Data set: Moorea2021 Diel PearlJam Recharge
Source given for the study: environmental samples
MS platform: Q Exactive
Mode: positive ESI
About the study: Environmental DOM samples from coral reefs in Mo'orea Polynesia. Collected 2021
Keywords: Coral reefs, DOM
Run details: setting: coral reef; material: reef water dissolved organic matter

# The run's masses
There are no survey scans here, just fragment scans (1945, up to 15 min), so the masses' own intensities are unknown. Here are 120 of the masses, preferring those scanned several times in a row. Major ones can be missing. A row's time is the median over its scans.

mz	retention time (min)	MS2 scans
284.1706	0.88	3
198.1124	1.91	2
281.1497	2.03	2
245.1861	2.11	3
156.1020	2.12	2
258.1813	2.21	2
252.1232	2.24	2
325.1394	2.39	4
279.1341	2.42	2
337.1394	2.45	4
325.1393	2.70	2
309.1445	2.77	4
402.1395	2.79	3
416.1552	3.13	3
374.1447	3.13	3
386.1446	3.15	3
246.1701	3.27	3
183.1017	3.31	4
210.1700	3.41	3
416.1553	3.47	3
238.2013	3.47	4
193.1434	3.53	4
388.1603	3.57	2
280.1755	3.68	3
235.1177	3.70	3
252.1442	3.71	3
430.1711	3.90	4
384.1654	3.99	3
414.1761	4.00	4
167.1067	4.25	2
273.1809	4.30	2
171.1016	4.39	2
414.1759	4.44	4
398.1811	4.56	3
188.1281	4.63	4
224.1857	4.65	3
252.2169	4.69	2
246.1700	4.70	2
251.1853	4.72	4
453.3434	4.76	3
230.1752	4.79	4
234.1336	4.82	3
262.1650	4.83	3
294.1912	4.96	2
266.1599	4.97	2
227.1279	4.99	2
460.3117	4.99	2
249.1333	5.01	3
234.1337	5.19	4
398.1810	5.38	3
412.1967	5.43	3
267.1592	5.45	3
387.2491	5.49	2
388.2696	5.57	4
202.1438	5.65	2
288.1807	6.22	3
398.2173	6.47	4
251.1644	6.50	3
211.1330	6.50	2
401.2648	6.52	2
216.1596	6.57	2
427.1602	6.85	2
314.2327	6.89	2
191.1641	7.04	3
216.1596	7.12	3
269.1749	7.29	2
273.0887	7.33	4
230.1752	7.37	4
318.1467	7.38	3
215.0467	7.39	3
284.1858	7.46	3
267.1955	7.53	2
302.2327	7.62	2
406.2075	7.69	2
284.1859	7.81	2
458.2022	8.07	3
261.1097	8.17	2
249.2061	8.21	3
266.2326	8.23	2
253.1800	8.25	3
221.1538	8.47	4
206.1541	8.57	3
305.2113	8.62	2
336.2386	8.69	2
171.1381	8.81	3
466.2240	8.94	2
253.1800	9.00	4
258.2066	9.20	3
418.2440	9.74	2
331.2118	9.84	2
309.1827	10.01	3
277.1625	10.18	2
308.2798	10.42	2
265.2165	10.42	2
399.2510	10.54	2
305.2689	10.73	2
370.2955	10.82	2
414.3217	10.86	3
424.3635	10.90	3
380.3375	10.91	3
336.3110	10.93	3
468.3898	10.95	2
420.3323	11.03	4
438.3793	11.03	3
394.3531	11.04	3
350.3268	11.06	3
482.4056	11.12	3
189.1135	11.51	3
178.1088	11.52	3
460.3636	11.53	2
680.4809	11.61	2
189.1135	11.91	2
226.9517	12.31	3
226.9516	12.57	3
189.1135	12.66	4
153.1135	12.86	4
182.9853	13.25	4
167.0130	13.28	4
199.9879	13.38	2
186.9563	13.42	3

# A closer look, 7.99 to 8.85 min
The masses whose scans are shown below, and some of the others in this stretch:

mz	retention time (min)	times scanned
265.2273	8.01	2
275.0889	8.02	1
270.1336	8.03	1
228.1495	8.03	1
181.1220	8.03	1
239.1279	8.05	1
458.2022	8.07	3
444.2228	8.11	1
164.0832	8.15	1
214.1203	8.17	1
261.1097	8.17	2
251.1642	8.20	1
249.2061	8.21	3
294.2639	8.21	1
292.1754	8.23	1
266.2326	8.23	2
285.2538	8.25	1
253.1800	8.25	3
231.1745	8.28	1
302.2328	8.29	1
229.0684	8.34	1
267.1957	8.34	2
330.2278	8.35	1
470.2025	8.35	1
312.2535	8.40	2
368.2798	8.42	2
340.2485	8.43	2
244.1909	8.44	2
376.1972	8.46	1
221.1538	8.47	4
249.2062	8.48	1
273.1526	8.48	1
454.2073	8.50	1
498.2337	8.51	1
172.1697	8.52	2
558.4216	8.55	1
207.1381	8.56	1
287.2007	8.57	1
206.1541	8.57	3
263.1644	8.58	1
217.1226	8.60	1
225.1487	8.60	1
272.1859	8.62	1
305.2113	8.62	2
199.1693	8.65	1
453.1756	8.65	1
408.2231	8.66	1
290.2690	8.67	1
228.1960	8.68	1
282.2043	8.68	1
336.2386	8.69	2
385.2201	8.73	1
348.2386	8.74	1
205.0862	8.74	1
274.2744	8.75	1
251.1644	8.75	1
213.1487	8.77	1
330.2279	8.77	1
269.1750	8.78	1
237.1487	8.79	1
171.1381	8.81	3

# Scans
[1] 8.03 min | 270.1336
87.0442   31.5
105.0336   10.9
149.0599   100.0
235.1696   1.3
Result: Likely formula C13H16O5 ([M+NH4]+, ion C13H20NO5+). Likely class: Benzene and substituted derivatives.
Peak assignments:
  87.0442 C4H7O2+
  105.0336 C7H5O+
  149.0599 C9H9O2+

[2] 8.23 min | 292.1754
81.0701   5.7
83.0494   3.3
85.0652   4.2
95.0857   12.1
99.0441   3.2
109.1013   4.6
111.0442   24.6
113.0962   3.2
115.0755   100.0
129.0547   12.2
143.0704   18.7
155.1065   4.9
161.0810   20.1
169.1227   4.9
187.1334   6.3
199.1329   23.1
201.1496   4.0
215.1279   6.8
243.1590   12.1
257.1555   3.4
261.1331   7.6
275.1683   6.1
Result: Likely formula C13H22O6 ([M+NH4]+, ion C13H26NO6+).
Peak assignments:
  81.0701 C6H9+
  85.0652 C5H9O+
  95.0857 C7H11+
  109.1013 C8H13+
  111.0442 C6H7O2+
  115.0755 C6H11O2+
  129.0547 C6H9O3+
  143.0704 C7H11O3+
  155.1065 C9H15O2+
  161.0810 C7H13O4+
  169.1227 C10H17O2+
  187.1334 C10H19O3+
  199.1329 C11H19O3+ (loss of C2H7NO3)
  215.1279 C11H19O4+ (loss of C2H7NO2)
  261.1331 C12H21O6+ (loss of CH5N)

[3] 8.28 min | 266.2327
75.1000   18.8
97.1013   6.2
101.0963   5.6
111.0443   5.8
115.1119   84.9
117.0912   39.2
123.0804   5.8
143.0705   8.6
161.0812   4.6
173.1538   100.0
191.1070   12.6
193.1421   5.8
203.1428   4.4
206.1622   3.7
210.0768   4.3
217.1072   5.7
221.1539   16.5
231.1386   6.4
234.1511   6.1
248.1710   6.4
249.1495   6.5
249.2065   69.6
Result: Likely formula C13H28O4 ([M+NH4]+, ion C13H32NO4+). Likely class: Organooxygen compounds.
Peak assignments:
  97.1013 C7H13+
  101.0963 C6H13O+
  115.1119 C7H15O+
  117.0912 C6H13O2+
  123.0804 C8H11O+
  173.1538 C10H21O2+
  249.2065 C13H29O4+ (loss of NH3)

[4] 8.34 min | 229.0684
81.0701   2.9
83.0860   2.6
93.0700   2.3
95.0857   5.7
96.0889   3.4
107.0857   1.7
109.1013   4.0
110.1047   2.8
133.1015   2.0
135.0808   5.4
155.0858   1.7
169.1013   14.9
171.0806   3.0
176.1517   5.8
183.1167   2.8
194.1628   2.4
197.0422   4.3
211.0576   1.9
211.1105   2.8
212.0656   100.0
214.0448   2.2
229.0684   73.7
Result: Best ion formula, uncertain: C14H13OS+.
Peak assignments:
  169.1013 C13H13+ (loss of COS)
  197.0422 C13H9S+ (loss of CH4O)
  212.0656 C14H12S+•
  229.0684 C14H13OS+ (precursor)

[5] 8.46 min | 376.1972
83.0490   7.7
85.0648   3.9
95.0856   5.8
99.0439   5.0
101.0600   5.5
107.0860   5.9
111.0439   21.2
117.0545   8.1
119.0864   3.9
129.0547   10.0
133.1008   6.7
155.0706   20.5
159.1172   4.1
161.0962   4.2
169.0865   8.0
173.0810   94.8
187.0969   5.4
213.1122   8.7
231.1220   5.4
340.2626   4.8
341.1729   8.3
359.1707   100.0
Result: Likely formula C17H26O8 ([M+NH4]+, ion C17H30NO8+).
Peak assignments:
  83.0490 C5H7O+
  95.0856 C7H11+
  99.0439 C5H7O2+
  101.0600 C5H9O2+
  107.0860 C8H11+
  111.0439 C6H7O2+
  117.0545 C5H9O3+
  129.0547 C6H9O3+
  133.1008 C10H13+
  155.0706 C8H11O3+
  159.1172 C12H15+
  161.0962 C11H13O+
  169.0865 C9H13O3+
  173.0810 C8H13O4+
  187.0969 C9H15O4+
  213.1122 C11H17O4+
  231.1220 C11H19O5+
  359.1707 C17H27O8+ (loss of NH3)

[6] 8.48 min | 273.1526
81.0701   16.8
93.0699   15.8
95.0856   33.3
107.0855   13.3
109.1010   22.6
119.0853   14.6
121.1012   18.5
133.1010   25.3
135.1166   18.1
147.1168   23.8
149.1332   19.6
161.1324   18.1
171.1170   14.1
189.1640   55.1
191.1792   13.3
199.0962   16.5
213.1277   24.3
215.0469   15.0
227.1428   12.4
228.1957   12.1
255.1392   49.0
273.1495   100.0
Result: By mass alone: 149.1332 C11H17+, 135.1166 C10H15+, 121.1012 C9H13+, 109.1010 C8H13+, 107.0855 C8H11+, 95.0856 C7H11+, 93.0699 C7H9+, 81.0701 C6H9+.

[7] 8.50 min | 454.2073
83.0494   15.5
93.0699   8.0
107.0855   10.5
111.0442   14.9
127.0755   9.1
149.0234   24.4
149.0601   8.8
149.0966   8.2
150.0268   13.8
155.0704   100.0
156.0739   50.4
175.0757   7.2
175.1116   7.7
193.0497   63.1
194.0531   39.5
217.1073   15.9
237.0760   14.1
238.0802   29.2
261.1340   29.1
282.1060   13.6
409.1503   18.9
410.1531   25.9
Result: Neutral losses: C2H7N to 409.1503. By mass alone: 155.0704 C8H11O3+, 149.0966 C10H13O+, 127.0755 C7H11O2+, 111.0442 C6H7O2+, 107.0855 C8H11+, 93.0699 C7H9+, 83.0494 C5H7O+.

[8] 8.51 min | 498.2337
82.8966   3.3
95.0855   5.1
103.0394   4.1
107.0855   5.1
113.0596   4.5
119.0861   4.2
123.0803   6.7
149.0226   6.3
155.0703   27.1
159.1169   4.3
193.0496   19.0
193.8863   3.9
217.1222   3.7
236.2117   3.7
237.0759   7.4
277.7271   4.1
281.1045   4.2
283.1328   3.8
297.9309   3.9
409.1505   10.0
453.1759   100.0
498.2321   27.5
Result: Best ion formula, uncertain: C24H36NO10+. A better scan would help confirm this.
Peak assignments:
  95.0855 C7H11+
  103.0394 C4H7O3+
  107.0855 C8H11+
  113.0596 C6H9O2+
  119.0861 C9H11+
  123.0803 C8H11O+
  149.0226 C8H5O3+
  155.0703 C8H11O3+
  159.1169 C12H15+
  193.0496 C10H9O4+
  237.0759 C12H13O5+
  409.1505 C20H25O9+ (loss of C4H11NO)
  453.1759 C22H29O10+ (loss of C2H7N)
  498.2321 C24H36NO10+ (precursor)

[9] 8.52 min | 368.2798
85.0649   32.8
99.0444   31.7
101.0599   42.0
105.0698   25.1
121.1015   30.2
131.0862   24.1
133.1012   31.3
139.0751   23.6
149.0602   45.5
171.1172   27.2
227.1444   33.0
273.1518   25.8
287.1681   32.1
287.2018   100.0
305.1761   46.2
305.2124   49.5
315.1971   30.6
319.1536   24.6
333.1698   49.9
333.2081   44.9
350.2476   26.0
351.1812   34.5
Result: Best ion formula, uncertain: C21H38NO4+.
Peak assignments:
  85.0649 C5H9O+
  99.0444 C5H7O2+
  101.0599 C5H9O2+
  105.0698 C8H9+
  121.1015 C9H13+
  131.0862 C10H11+
  133.1012 C10H13+
  139.0751 C8H11O2+
  149.0602 C9H9O2+
  171.1172 C13H15+
  287.2018 C19H27O2+
  305.2124 C19H29O3+

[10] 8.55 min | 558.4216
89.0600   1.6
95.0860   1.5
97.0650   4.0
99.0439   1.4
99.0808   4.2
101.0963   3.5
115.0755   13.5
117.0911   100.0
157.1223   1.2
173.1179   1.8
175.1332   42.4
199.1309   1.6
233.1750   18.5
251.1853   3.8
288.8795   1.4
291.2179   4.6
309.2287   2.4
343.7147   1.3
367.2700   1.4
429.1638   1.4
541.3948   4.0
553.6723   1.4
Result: [M+NH4]+ of C27H56O10; best candidate, uncertain: PPG (9), CC(O)COC(C)COC(C)COC(C)COC(C)COC(C)COC(C)COC(C)COC(C)CO. Likely class: Organooxygen compounds.
Chance of each structure for C27H56O10 [M+NH4]+:
  PPG (9), CC(O)COC(C)COC(C)COC(C)COC(C)COC(C)COC(C)COC(C)COC(C)CO 67%
  something else 33%
Peak assignments:
  99.0808 C6H11O+
  115.0755 C6H11O2+
  117.0911 C6H13O2+
  175.1332 C9H19O3+
  233.1750 C12H25O4+
  291.2179 C15H31O5+
  541.3948 C27H57O10+ (loss of NH3)

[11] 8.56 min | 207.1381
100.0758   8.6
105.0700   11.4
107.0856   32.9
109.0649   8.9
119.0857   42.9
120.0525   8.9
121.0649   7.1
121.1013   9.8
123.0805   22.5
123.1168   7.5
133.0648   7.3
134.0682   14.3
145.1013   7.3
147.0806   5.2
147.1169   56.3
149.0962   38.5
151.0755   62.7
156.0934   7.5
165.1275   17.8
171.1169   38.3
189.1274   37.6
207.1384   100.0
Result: Likely formula C13H18O2 ([M+H]+, ion C13H19O2+).
Peak assignments:
  105.0700 C8H9+
  107.0856 C8H11+
  109.0649 C7H9O+ (loss of C6H10O)
  119.0857 C9H11+ (loss of C4H8O2)
  121.0649 C8H9O+ (loss of C5H10O)
  121.1013 C9H13+ (loss of C4H6O2)
  123.0805 C8H11O+ (loss of C5H8O)
  123.1168 C9H15+ (loss of C4H4O2)
  133.0648 C9H9O+ (loss of C4H10O)
  145.1013 C11H13+ (loss of C2H6O2)
  147.0806 C10H11O+ (loss of C3H8O)
  147.1169 C11H15+ (loss of C2H4O2)
  149.0962 C10H13O+ (loss of C3H6O)
  151.0755 C9H11O2+ (loss of C4H8)
  156.0934 C12H12+•
  165.1275 C11H17O+ (loss of C2H2O)
  171.1169 C13H15+ (loss of 2 H2O)
  189.1274 C13H17O+ (loss of H2O)
  207.1384 C13H19O2+ (precursor)

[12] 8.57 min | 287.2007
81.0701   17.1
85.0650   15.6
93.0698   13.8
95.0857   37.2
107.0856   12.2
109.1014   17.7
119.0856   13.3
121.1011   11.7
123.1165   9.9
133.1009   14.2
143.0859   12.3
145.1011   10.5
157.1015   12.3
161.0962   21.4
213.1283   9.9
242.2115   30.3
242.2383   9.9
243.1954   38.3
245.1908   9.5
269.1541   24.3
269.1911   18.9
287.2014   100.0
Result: Ion formula C19H27O2+; adduct and structure open.
Peak assignments:
  81.0701 C6H9+
  85.0650 C5H9O+
  93.0698 C7H9+
  95.0857 C7H11+
  107.0856 C8H11+
  109.1014 C8H13+
  119.0856 C9H11+
  121.1011 C9H13+
  123.1165 C9H15+
  133.1009 C10H13+
  143.0859 C11H11+
  145.1011 C11H13+
  157.1015 C12H13+
  161.0962 C11H13O+
  213.1283 C15H17O+ (loss of C4H10O)
  245.1908 C17H25O+ (loss of C2H2O)
  269.1911 C19H25O+ (loss of H2O)
  287.2014 C19H27O2+ (precursor)

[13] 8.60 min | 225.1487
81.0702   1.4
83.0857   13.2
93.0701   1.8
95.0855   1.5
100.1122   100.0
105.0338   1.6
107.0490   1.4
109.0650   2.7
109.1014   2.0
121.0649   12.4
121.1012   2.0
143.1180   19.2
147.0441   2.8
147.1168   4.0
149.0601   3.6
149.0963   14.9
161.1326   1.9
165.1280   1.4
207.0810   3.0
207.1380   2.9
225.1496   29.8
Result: Ion formula C13H21O3+; adduct and structure open. A better scan would help confirm this.

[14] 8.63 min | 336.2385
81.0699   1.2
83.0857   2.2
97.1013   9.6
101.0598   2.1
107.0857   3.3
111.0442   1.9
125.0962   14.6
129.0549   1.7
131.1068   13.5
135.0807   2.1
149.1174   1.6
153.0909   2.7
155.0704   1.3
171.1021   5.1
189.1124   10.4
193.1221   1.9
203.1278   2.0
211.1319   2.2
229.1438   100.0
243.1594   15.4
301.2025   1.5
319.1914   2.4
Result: Likely formula C16H30O6 ([M+NH4]+, ion C16H34NO6+). Much of the strong signal is not assigned to this ion.

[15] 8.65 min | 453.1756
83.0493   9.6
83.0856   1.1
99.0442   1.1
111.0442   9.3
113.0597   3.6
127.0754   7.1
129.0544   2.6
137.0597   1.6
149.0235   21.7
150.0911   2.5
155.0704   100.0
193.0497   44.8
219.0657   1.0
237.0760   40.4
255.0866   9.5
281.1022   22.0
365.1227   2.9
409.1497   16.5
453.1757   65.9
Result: Best ion formula, uncertain: C22H29O10+. Likely class: Carboxylic acids and derivatives.
Peak assignments:
  83.0493 C5H7O+
  111.0442 C6H7O2+
  127.0754 C7H11O2+
  149.0235 C8H5O3+
  155.0704 C8H11O3+
  193.0497 C10H9O4+
  237.0760 C12H13O5+
  255.0866 C12H15O6+
  281.1022 C14H17O6+
  409.1497 C20H25O9+ (loss of C2H4O)
  453.1757 C22H29O10+ (precursor)

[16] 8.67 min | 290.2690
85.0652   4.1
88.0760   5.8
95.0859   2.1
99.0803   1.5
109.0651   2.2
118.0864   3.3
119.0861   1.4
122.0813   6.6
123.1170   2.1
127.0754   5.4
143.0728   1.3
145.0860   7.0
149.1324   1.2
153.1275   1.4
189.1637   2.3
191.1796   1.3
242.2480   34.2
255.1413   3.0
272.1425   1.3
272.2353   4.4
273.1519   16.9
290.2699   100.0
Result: Best ion formula, uncertain: C16H36NO3+.
Chance of each structure:
  16-hydroxypalmitic acid, O=C(O)CCCCCCCCCCCCCCCO as [M+NH4]+ 9%
  N,N-bis(2-hydroxyethyl)dodecan-1-amine oxide, CCCCCCCCCCCC[N+]([O-])(CCO)CCO as [M+H]+ 4%
  something else 87%
Peak assignments:
  85.0652 C5H9O+
  88.0760 C4H10NO+
  95.0859 C7H11+
  99.0803 C6H11O+
  109.0651 C7H9O+
  118.0864 C5H12NO2+
  119.0861 C9H11+
  122.0813 C4H12NO3+
  123.1170 C9H15+
  127.0754 C7H11O2+
  145.0860 C7H13O3+
  153.1275 C10H17O+
  242.2480 C15H32NO+ (loss of CH4O2)
  290.2699 C16H36NO3+ (precursor)

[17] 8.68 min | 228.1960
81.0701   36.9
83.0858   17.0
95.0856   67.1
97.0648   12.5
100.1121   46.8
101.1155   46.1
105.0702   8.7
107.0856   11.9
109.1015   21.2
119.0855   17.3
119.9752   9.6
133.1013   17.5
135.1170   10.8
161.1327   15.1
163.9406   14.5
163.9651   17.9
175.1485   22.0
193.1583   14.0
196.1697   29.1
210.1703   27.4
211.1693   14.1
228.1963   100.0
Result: Likely formula C13H25NO2 ([M+H]+, ion C13H26NO2+).
Peak assignments:
  81.0701 C6H9+
  83.0858 C6H11+
  95.0856 C7H11+
  97.0648 C6H9O+
  100.1121 C6H14N+
  105.0702 C8H9+
  107.0856 C8H11+
  109.1015 C8H13+
  119.0855 C9H11+
  133.1013 C10H13+
  135.1170 C10H15+
  161.1327 C12H17+
  175.1485 C13H19+ (loss of 2 H2O + NH3)
  193.1583 C13H21O+ (loss of H2O + NH3)
  196.1697 C12H22NO+ (loss of CH4O)
  211.1693 C13H23O2+ (loss of NH3)
  228.1963 C13H26NO2+ (precursor)

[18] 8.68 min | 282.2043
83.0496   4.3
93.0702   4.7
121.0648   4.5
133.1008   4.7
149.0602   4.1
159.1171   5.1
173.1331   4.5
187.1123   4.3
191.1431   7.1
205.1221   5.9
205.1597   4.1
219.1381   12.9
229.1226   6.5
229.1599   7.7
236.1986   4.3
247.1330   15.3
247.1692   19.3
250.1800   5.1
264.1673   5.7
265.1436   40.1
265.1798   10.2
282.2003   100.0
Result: Neutral losses: CH2O2 to 236.1986. By mass alone: 133.1008 C10H13+.

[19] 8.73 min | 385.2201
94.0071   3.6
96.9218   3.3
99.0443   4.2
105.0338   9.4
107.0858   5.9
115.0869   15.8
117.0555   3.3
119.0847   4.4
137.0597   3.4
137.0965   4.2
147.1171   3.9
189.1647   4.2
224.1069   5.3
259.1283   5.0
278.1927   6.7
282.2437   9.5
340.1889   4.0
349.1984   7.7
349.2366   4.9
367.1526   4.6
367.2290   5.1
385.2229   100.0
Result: Neutral losses: 2 H2O to 349.1984. By mass alone: 147.1171 C11H15+, 137.0965 C9H13O+, 115.0869 C5H11N2O+, 107.0858 C8H11+, 99.0443 C5H7O2+.

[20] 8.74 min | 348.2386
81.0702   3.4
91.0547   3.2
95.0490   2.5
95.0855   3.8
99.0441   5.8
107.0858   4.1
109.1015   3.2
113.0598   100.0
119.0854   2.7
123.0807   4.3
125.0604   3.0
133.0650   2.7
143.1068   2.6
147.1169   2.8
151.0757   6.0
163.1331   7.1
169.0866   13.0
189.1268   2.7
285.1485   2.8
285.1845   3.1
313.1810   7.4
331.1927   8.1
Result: Best ion formula, uncertain: C17H34NO6+.
Peak assignments:
  99.0441 C5H7O2+
  107.0858 C8H11+
  113.0598 C6H9O2+
  123.0807 C8H11O+
  151.0757 C9H11O2+
  163.1331 C8H19O3+
  169.0866 C9H13O3+

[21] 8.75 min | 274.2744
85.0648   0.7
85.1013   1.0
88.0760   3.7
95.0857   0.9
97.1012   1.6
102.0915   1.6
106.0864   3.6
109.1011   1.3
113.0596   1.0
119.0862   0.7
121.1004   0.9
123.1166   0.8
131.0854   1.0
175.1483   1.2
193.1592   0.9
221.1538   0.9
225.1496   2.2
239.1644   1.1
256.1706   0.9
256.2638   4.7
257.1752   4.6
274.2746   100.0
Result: Ion formula C16H36NO2+; adduct and structure open.
Peak assignments:
  85.0648 C5H9O+
  85.1013 C6H13+
  88.0760 C4H10NO+
  95.0857 C7H11+
  97.1012 C7H13+
  102.0915 C5H12NO+
  106.0864 C4H12NO2+
  109.1011 C8H13+
  121.1004 C9H13+
  123.1166 C9H15+
  256.2638 C16H34NO+ (loss of H2O)
  274.2746 C16H36NO2+ (precursor)

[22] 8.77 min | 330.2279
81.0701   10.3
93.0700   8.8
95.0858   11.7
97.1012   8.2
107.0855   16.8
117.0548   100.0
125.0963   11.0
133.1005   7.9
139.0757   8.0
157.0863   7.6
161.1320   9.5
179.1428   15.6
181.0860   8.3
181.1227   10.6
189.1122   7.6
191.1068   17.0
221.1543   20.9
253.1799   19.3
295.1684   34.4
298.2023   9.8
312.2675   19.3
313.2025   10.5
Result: Likely formula C17H28O5 ([M+NH4]+, ion C17H32NO5+).
Chance of each structure for C17H28O5 [M+NH4]+:
  Arteether, CCOC1OC2OC3(C)CCC4C(C)CCC(C1C)C24OO3 26%
  Cytospolide B, CCCCCC1OC(=O)C(C)C(O)C=CCCC1OC(C)=O 3%
  something else 71%
Peak assignments:
  81.0701 C6H9+
  93.0700 C7H9+
  95.0858 C7H11+
  97.1012 C7H13+
  107.0855 C8H11+
  117.0548 C5H9O3+
  125.0963 C8H13O+
  133.1005 C10H13+
  139.0757 C8H11O2+
  157.0863 C8H13O3+
  161.1320 C12H17+
  179.1428 C12H19O+
  181.0860 C10H13O3+
  181.1227 C11H17O2+
  189.1122 C9H17O4+
  221.1543 C14H21O2+
  253.1799 C15H25O3+ (loss of C2H7NO2)
  298.2023 C16H28NO4+ (loss of CH4O)

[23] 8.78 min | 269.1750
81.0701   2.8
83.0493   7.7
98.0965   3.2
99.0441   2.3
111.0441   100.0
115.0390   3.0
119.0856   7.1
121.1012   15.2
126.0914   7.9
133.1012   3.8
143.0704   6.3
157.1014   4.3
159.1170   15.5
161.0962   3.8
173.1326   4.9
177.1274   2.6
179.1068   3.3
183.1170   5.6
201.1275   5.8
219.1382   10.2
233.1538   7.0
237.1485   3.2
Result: Likely formula C15H24O4 ([M+H]+, ion C15H25O4+).
Peak assignments:
  83.0493 C5H7O+
  111.0441 C6H7O2+
  119.0856 C9H11+
  121.1012 C9H13+
  143.0704 C7H11O3+
  157.1014 C12H13+
  159.1170 C12H15+
  173.1326 C13H17+
  183.1170 C14H15+
  201.1275 C14H17O+
  219.1382 C14H19O2+
  233.1538 C15H21O2+ (loss of 2 H2O)

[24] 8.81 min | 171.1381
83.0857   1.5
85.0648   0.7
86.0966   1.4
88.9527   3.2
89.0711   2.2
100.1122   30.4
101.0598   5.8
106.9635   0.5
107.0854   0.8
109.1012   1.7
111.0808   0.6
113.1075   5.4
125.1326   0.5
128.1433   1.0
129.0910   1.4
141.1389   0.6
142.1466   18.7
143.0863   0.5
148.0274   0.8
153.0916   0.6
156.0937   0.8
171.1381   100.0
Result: Likely formula C10H18O2 ([M+H]+, ion C10H19O2+).

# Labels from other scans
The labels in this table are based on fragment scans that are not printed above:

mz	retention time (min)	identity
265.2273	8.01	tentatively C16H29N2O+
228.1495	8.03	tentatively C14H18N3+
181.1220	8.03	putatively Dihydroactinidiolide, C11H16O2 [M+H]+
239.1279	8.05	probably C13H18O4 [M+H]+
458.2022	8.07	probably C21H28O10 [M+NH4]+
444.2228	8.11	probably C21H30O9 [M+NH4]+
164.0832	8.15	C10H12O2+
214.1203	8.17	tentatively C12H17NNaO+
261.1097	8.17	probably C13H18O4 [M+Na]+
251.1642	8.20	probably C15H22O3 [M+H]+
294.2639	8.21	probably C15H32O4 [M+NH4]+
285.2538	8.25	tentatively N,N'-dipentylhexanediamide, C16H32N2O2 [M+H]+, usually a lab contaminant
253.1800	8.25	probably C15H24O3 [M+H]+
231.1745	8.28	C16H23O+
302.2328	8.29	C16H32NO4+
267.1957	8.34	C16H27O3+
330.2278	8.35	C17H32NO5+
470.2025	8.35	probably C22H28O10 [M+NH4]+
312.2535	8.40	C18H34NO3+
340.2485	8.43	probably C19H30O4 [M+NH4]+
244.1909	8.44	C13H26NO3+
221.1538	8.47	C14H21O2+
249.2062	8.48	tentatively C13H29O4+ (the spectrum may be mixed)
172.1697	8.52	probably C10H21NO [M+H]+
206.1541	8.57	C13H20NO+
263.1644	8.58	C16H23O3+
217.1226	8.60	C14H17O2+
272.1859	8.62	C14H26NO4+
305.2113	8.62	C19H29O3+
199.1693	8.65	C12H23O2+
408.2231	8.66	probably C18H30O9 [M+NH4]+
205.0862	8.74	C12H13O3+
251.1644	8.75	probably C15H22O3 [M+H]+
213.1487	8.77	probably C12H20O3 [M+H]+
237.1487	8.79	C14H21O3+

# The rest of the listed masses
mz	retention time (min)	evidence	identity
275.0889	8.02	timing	probably [M+Na]+ of the molecule that gives 270.1336 (C13H16O5)
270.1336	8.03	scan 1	probably C13H16O5 [M+NH4]+
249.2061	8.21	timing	probably [M+H]+ of the molecule that gives 266.2326 (C13H28O4)
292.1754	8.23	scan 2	probably C13H22O6 [M+NH4]+
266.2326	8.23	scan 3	probably C13H28O4 [M+NH4]+
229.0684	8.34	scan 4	tentatively C14H13OS+
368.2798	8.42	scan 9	tentatively C21H38NO4+
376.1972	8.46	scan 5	probably C17H26O8 [M+NH4]+
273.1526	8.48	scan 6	unknown
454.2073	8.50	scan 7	unknown
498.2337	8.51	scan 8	tentatively C24H36NO10+
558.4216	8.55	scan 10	tentatively PPG (9), C27H56O10 [M+NH4]+, usually a lab contaminant
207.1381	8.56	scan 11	probably C13H18O2 [M+H]+
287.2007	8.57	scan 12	C19H27O2+
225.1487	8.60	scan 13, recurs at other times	probably C13H21O3+ (perhaps background, or a peak's tail)
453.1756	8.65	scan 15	tentatively C22H29O10+
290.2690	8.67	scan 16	tentatively C16H36NO3+
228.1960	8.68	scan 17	probably C13H25NO2 [M+H]+
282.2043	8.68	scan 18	unknown
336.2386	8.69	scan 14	probably C16H30O6 [M+NH4]+ (the spectrum may be mixed)
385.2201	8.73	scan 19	unknown
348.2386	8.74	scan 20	tentatively C17H34NO6+
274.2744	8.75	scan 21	C16H36NO2+
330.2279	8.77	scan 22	probably C17H28O5 [M+NH4]+
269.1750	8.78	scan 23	probably C15H24O4 [M+H]+
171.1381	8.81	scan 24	probably C10H18O2 [M+H]+

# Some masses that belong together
- At 8.03 min, 2 masses probably come from one molecule, C13H16O5: 270.1336 [M+NH4]+ and 275.0889 [M+Na]+.
- At 8.23 min, 2 masses probably come from one molecule, C13H28O4: 266.2326 [M+NH4]+ and 249.2061 [M+H]+.